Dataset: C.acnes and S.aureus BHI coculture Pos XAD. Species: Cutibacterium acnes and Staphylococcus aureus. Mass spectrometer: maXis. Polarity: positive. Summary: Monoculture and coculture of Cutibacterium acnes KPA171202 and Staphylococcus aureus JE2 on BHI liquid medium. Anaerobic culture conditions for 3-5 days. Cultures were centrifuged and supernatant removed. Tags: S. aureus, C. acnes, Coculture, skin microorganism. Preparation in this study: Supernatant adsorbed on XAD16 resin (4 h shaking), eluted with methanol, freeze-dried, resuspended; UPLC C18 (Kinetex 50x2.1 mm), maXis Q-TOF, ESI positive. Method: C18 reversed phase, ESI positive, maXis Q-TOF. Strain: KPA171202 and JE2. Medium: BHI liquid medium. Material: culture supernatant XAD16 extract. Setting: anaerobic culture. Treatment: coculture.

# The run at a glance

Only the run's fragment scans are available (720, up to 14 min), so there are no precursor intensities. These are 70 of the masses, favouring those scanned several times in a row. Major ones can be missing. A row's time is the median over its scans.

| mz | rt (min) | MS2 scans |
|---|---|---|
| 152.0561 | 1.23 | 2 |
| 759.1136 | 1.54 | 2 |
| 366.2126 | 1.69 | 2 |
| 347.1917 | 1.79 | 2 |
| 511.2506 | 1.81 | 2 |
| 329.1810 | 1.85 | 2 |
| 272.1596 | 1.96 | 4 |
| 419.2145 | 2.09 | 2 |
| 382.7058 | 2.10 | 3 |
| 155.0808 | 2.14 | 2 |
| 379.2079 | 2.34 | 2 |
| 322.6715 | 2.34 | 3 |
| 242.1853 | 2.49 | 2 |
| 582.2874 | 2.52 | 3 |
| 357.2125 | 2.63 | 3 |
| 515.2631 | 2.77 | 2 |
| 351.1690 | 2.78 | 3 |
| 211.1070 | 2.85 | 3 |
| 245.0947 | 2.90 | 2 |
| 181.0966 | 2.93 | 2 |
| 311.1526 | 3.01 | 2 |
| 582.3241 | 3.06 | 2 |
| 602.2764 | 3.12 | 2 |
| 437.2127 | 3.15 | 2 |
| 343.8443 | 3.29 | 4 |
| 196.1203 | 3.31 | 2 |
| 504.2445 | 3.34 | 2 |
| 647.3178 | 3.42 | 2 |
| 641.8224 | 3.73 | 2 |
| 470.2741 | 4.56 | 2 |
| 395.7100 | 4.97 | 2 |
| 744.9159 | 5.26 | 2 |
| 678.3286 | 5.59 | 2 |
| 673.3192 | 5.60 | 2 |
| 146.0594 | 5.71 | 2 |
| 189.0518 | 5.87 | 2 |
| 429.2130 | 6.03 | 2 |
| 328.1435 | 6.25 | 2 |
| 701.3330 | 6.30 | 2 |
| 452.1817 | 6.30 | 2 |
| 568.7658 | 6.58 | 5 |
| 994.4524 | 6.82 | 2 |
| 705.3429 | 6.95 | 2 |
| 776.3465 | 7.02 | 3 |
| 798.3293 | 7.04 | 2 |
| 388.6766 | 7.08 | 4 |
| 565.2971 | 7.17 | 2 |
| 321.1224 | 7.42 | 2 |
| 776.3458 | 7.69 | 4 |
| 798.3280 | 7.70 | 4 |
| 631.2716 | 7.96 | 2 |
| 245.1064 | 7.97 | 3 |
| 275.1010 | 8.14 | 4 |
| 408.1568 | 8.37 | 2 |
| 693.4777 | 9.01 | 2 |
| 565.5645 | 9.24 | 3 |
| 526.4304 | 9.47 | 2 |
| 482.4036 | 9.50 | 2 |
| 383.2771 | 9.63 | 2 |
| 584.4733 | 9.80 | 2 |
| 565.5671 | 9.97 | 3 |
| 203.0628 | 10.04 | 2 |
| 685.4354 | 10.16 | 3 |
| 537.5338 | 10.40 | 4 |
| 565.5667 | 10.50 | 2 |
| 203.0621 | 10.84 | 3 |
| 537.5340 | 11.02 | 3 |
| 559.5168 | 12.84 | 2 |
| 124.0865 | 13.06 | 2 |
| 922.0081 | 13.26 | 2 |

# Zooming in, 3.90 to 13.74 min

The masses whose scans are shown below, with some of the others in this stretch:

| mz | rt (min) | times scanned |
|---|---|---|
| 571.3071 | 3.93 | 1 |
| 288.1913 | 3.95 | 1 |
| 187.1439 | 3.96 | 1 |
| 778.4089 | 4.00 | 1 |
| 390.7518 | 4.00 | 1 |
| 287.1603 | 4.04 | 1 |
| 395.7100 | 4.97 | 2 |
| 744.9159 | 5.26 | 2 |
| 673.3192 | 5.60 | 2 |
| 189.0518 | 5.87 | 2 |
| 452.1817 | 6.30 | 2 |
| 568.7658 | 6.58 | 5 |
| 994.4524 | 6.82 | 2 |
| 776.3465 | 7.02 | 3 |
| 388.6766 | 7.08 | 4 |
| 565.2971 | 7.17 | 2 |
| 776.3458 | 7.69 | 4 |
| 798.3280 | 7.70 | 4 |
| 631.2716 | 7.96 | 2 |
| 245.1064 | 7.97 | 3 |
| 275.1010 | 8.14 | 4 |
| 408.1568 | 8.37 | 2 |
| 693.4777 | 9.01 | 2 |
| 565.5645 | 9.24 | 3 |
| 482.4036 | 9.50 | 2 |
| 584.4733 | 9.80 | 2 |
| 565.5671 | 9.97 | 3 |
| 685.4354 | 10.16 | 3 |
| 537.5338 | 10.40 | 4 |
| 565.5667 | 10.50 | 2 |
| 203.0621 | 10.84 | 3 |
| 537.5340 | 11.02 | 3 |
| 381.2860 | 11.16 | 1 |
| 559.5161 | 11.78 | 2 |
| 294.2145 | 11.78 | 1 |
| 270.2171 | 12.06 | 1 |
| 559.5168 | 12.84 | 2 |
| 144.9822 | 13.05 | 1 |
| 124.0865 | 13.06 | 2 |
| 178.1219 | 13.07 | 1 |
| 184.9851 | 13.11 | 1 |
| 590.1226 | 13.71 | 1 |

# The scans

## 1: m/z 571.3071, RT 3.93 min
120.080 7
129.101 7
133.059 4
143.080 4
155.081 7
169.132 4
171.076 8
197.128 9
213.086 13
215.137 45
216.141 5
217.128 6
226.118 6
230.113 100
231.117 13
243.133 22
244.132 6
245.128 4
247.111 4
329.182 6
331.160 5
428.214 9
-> Tentative composition C25H43N6O9+.
Peak formulas, by exact mass: 120.080 C8H10N+; 129.101 C6H13N2O+; 155.081 C7H11N2O2+; 169.132 C9H17N2O+; 171.076 C7H11N2O3+; 197.128 C10H17N2O2+; 215.137 C10H19N2O3+; 217.128 C8H17N4O3+; 226.118 C10H16N3O3+; 230.113 C9H16N3O4+; 244.132 C15H18NO2+; 245.128 C14H17N2O2+; 331.160 C13H23N4O6+; 428.214 C18H30N5O7+
Chance of each structure for C25H42N6O9 [M+H]+: CCC(C)C(NC(=O)C(N)CCC(=O)O)C(=O)NC(C(=O)N1CCCC1C(=O)NC(CC(N)=O)C(=O)O)C(C)C 0.29; not listed 0.71

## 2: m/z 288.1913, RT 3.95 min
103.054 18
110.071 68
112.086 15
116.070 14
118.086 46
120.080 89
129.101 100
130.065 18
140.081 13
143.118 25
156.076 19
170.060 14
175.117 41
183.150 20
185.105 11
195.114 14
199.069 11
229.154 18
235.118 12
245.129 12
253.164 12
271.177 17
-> Likely formula C13H25N3O4 ([M+H]+, ion C13H26N3O4+). This scan alone may not settle the call.
Peak formulas, by exact mass: 103.054 C8H7+; 110.071 C5H8N3+; 112.086 C5H10N3+; 116.070 C5H10NO2+; 118.086 C5H12NO2+; 120.080 C8H10N+; 129.101 C6H13N2O+; 130.065 C9H8N+; 140.081 C6H10N3O+; 143.118 C7H15N2O+; 156.076 C6H10N3O2+; 183.150 C10H19N2O+; 229.154 C11H21N2O3+

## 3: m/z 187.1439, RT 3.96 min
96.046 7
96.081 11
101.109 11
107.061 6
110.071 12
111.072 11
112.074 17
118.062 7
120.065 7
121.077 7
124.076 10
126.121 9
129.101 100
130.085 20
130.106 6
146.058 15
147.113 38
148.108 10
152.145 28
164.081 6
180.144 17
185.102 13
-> Likely formula C9H18N2O2 ([M+H]+, ion C9H19N2O2+).
Peak formulas, by exact mass: 96.081 C6H10N+; 107.061 C6H7N2+; 124.076 C7H10NO+; 129.101 C6H13N2O+; 130.085 C6H12NO2+; 147.113 C6H15N2O2+

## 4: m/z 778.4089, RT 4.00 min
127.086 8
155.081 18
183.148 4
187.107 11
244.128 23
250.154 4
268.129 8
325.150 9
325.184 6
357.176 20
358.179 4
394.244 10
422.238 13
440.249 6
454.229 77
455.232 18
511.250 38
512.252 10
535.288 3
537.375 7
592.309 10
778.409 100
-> Likely formula C35H55N9O11 ([M+H]+, ion C35H56N9O11+).
Peak formulas, by exact mass: 127.086 C6H11N2O+; 155.081 C7H11N2O2+; 183.148 C10H19N2O+; 187.107 C8H15N2O3+; 250.154 C13H20N3O2+; 778.409 C35H56N9O11+ (precursor)
Chance of each structure for C35H55N9O11 [M+H]+: CC(C)CC(NC(=O)C1CCCN1C(=O)CN)C(=O)NCC(=O)N1CCCC1C(=O)N1CC(O)CC1C(=O)NCC(=O)N1CCCC1C(=O)NC(C)C(=O)O (in silico) 0.11; not listed 0.89

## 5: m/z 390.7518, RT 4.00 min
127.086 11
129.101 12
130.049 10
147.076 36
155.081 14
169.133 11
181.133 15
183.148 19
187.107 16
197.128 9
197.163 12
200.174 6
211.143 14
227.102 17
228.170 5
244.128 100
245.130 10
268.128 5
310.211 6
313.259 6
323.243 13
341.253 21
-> Fragments with one fitting formula: 147.076 C5H11N2O3+, 130.049 C5H8NO3+. No confident formula. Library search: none.

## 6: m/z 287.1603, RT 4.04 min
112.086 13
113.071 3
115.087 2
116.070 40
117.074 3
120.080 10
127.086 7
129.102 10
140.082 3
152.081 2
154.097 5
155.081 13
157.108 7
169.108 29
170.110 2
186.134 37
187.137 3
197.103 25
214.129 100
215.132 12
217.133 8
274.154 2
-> Fragments with one fitting formula: 129.102 C6H13N2O+, 120.080 C8H10N+, 116.070 C5H10NO2+, 112.086 C5H10N3+. No confident formula. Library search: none.

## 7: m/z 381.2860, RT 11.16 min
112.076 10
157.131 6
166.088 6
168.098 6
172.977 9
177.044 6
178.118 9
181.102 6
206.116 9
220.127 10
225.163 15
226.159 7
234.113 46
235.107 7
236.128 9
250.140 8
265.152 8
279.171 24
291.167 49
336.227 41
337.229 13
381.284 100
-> Neutral losses: C2H7N to 336.227. Fragments with one fitting formula: 112.076 C6H10NO+. No confident formula. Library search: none.

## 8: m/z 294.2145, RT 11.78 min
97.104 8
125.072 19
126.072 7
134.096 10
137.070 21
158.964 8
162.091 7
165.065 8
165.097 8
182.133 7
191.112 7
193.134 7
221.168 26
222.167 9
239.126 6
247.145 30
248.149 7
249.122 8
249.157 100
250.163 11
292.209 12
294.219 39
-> Neutral losses: C2H7N to 249.157. No confident formula. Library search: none.

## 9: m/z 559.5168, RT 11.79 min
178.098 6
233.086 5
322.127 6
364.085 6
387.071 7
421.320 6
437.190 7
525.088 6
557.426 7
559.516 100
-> Tentative composition C34H68N2NaO2+. This ion alone may not settle the call.

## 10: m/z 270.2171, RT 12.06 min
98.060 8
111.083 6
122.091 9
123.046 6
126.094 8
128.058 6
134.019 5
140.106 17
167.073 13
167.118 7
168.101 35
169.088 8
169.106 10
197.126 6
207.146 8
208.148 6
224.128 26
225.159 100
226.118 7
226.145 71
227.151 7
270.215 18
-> Composition C14H28N3O2+; not identified further. This scan alone may not settle the call.
Peak formulas, by exact mass: 98.060 C5H8NO+; 140.106 C8H14NO+; 167.118 C9H15N2O+; 168.101 C9H14NO2+; 225.159 C12H21N2O2+; 270.215 C14H28N3O2+ (precursor)

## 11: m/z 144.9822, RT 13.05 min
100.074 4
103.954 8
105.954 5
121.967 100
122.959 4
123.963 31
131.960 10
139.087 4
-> Likely inorganic or metal-containing ion.

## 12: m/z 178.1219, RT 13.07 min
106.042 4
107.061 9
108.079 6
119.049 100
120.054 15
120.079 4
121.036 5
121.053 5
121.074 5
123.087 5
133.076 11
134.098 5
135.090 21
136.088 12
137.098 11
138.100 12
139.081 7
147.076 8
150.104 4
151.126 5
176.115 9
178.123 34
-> Tentative composition C11H16NO+.
Peak formulas, by exact mass: 119.049 C8H7O+; 136.088 C9H12O+•; 178.123 C11H16NO+ (precursor)

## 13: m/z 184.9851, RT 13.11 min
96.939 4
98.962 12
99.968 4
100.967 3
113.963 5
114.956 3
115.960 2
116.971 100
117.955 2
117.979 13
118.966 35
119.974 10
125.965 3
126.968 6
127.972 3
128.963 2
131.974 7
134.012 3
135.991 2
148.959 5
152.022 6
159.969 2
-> Likely inorganic or metal-containing ion.

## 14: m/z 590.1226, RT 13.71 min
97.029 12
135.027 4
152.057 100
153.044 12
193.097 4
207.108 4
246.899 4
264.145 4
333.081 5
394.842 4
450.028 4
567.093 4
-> Likely formula C19H24N7O13P ([M+H]+, ion C19H25N7O13P+). Likely class: Purine nucleotides.
Peak formulas, by exact mass: 97.029 C5H5O2+; 152.057 C5H6N5O+
Chance of each structure for C19H24N7O13P [M+H]+: Nc1nc2c(ncn2C2OC(COP(=O)(O)OC3C(CO)OC(n4ccc(=O)[nH]c4=O)C3O)C(O)C2O)c(=O)[nH]1 0.11; Nc1nc2c(ncn2C2OC(CO)C(OP(=O)(O)OCC3OC(n4ccc(=O)[nH]c4=O)C(O)C3O)C2O)c(=O)[nH]1 0.10; Nc1nc2c(ncn2C2OC(COP(=O)(O)OCC3OC(n4ccc(=O)[nH]c4=O)C(O)C3O)C(O)C2O)c(=O)[nH]1 0.07; N=c1nc(O)c2ncn(C3OC(COP(=O)(O)OC4C(O)C(CO)OC4n4ccc(O)nc4=O)C(O)C3O)c2[nH]1 0.03; not listed 0.69

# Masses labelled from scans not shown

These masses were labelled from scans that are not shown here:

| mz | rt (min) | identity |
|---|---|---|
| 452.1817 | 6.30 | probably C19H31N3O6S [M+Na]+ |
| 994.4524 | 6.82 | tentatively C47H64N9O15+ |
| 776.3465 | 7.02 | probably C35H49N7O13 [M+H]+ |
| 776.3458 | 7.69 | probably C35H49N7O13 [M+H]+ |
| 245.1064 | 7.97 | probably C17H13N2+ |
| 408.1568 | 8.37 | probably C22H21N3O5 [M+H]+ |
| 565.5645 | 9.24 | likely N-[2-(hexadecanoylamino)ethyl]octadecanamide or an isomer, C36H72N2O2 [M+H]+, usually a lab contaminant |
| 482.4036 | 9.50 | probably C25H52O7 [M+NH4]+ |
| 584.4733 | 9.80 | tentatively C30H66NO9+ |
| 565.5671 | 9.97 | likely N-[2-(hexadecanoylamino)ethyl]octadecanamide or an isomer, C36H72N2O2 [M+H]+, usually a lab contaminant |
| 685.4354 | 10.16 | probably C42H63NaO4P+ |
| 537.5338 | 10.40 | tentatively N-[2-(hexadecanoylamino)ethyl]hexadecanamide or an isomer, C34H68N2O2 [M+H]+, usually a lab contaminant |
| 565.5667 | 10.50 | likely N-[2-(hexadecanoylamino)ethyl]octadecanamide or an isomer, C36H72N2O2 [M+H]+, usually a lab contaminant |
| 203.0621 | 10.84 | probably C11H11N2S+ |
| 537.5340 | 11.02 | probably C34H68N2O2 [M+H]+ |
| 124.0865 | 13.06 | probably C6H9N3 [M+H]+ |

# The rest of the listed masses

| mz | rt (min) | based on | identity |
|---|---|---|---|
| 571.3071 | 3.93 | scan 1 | tentatively C25H43N6O9+ |
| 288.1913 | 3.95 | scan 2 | probably C13H25N3O4 [M+H]+ |
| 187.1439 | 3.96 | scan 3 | probably C9H18N2O2 [M+H]+ |
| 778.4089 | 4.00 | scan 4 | probably C35H55N9O11 [M+H]+ |
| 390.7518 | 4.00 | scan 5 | unlabelled |
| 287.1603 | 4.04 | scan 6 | unlabelled |
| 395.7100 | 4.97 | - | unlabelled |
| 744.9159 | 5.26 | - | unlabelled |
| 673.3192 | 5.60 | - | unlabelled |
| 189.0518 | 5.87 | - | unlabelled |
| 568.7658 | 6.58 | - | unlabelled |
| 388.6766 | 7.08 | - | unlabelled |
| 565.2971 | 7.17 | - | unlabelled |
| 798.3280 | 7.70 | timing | probably [M+Na]+ of the molecule that gives 776.3458 (C35H49N7O13) |
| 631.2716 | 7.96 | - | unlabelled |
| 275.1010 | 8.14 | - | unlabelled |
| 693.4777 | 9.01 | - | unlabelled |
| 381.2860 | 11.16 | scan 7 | unlabelled |
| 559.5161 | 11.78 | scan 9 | tentatively C34H68N2NaO2+ |
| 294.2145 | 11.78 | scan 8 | unlabelled |
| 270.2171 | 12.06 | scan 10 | probably C14H28N3O2+ |
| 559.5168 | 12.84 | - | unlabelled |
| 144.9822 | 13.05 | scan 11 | probably an inorganic or metal-containing ion |
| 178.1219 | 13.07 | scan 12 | tentatively C11H16NO+ |
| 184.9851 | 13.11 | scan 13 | probably an inorganic or metal-containing ion |
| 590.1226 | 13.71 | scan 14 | probably C19H24N7O13P [M+H]+ |

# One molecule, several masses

- At 7.69 min, 2 masses probably come from one molecule, C35H49N7O13: 776.3458 [M+H]+ and 798.3280 [M+Na]+.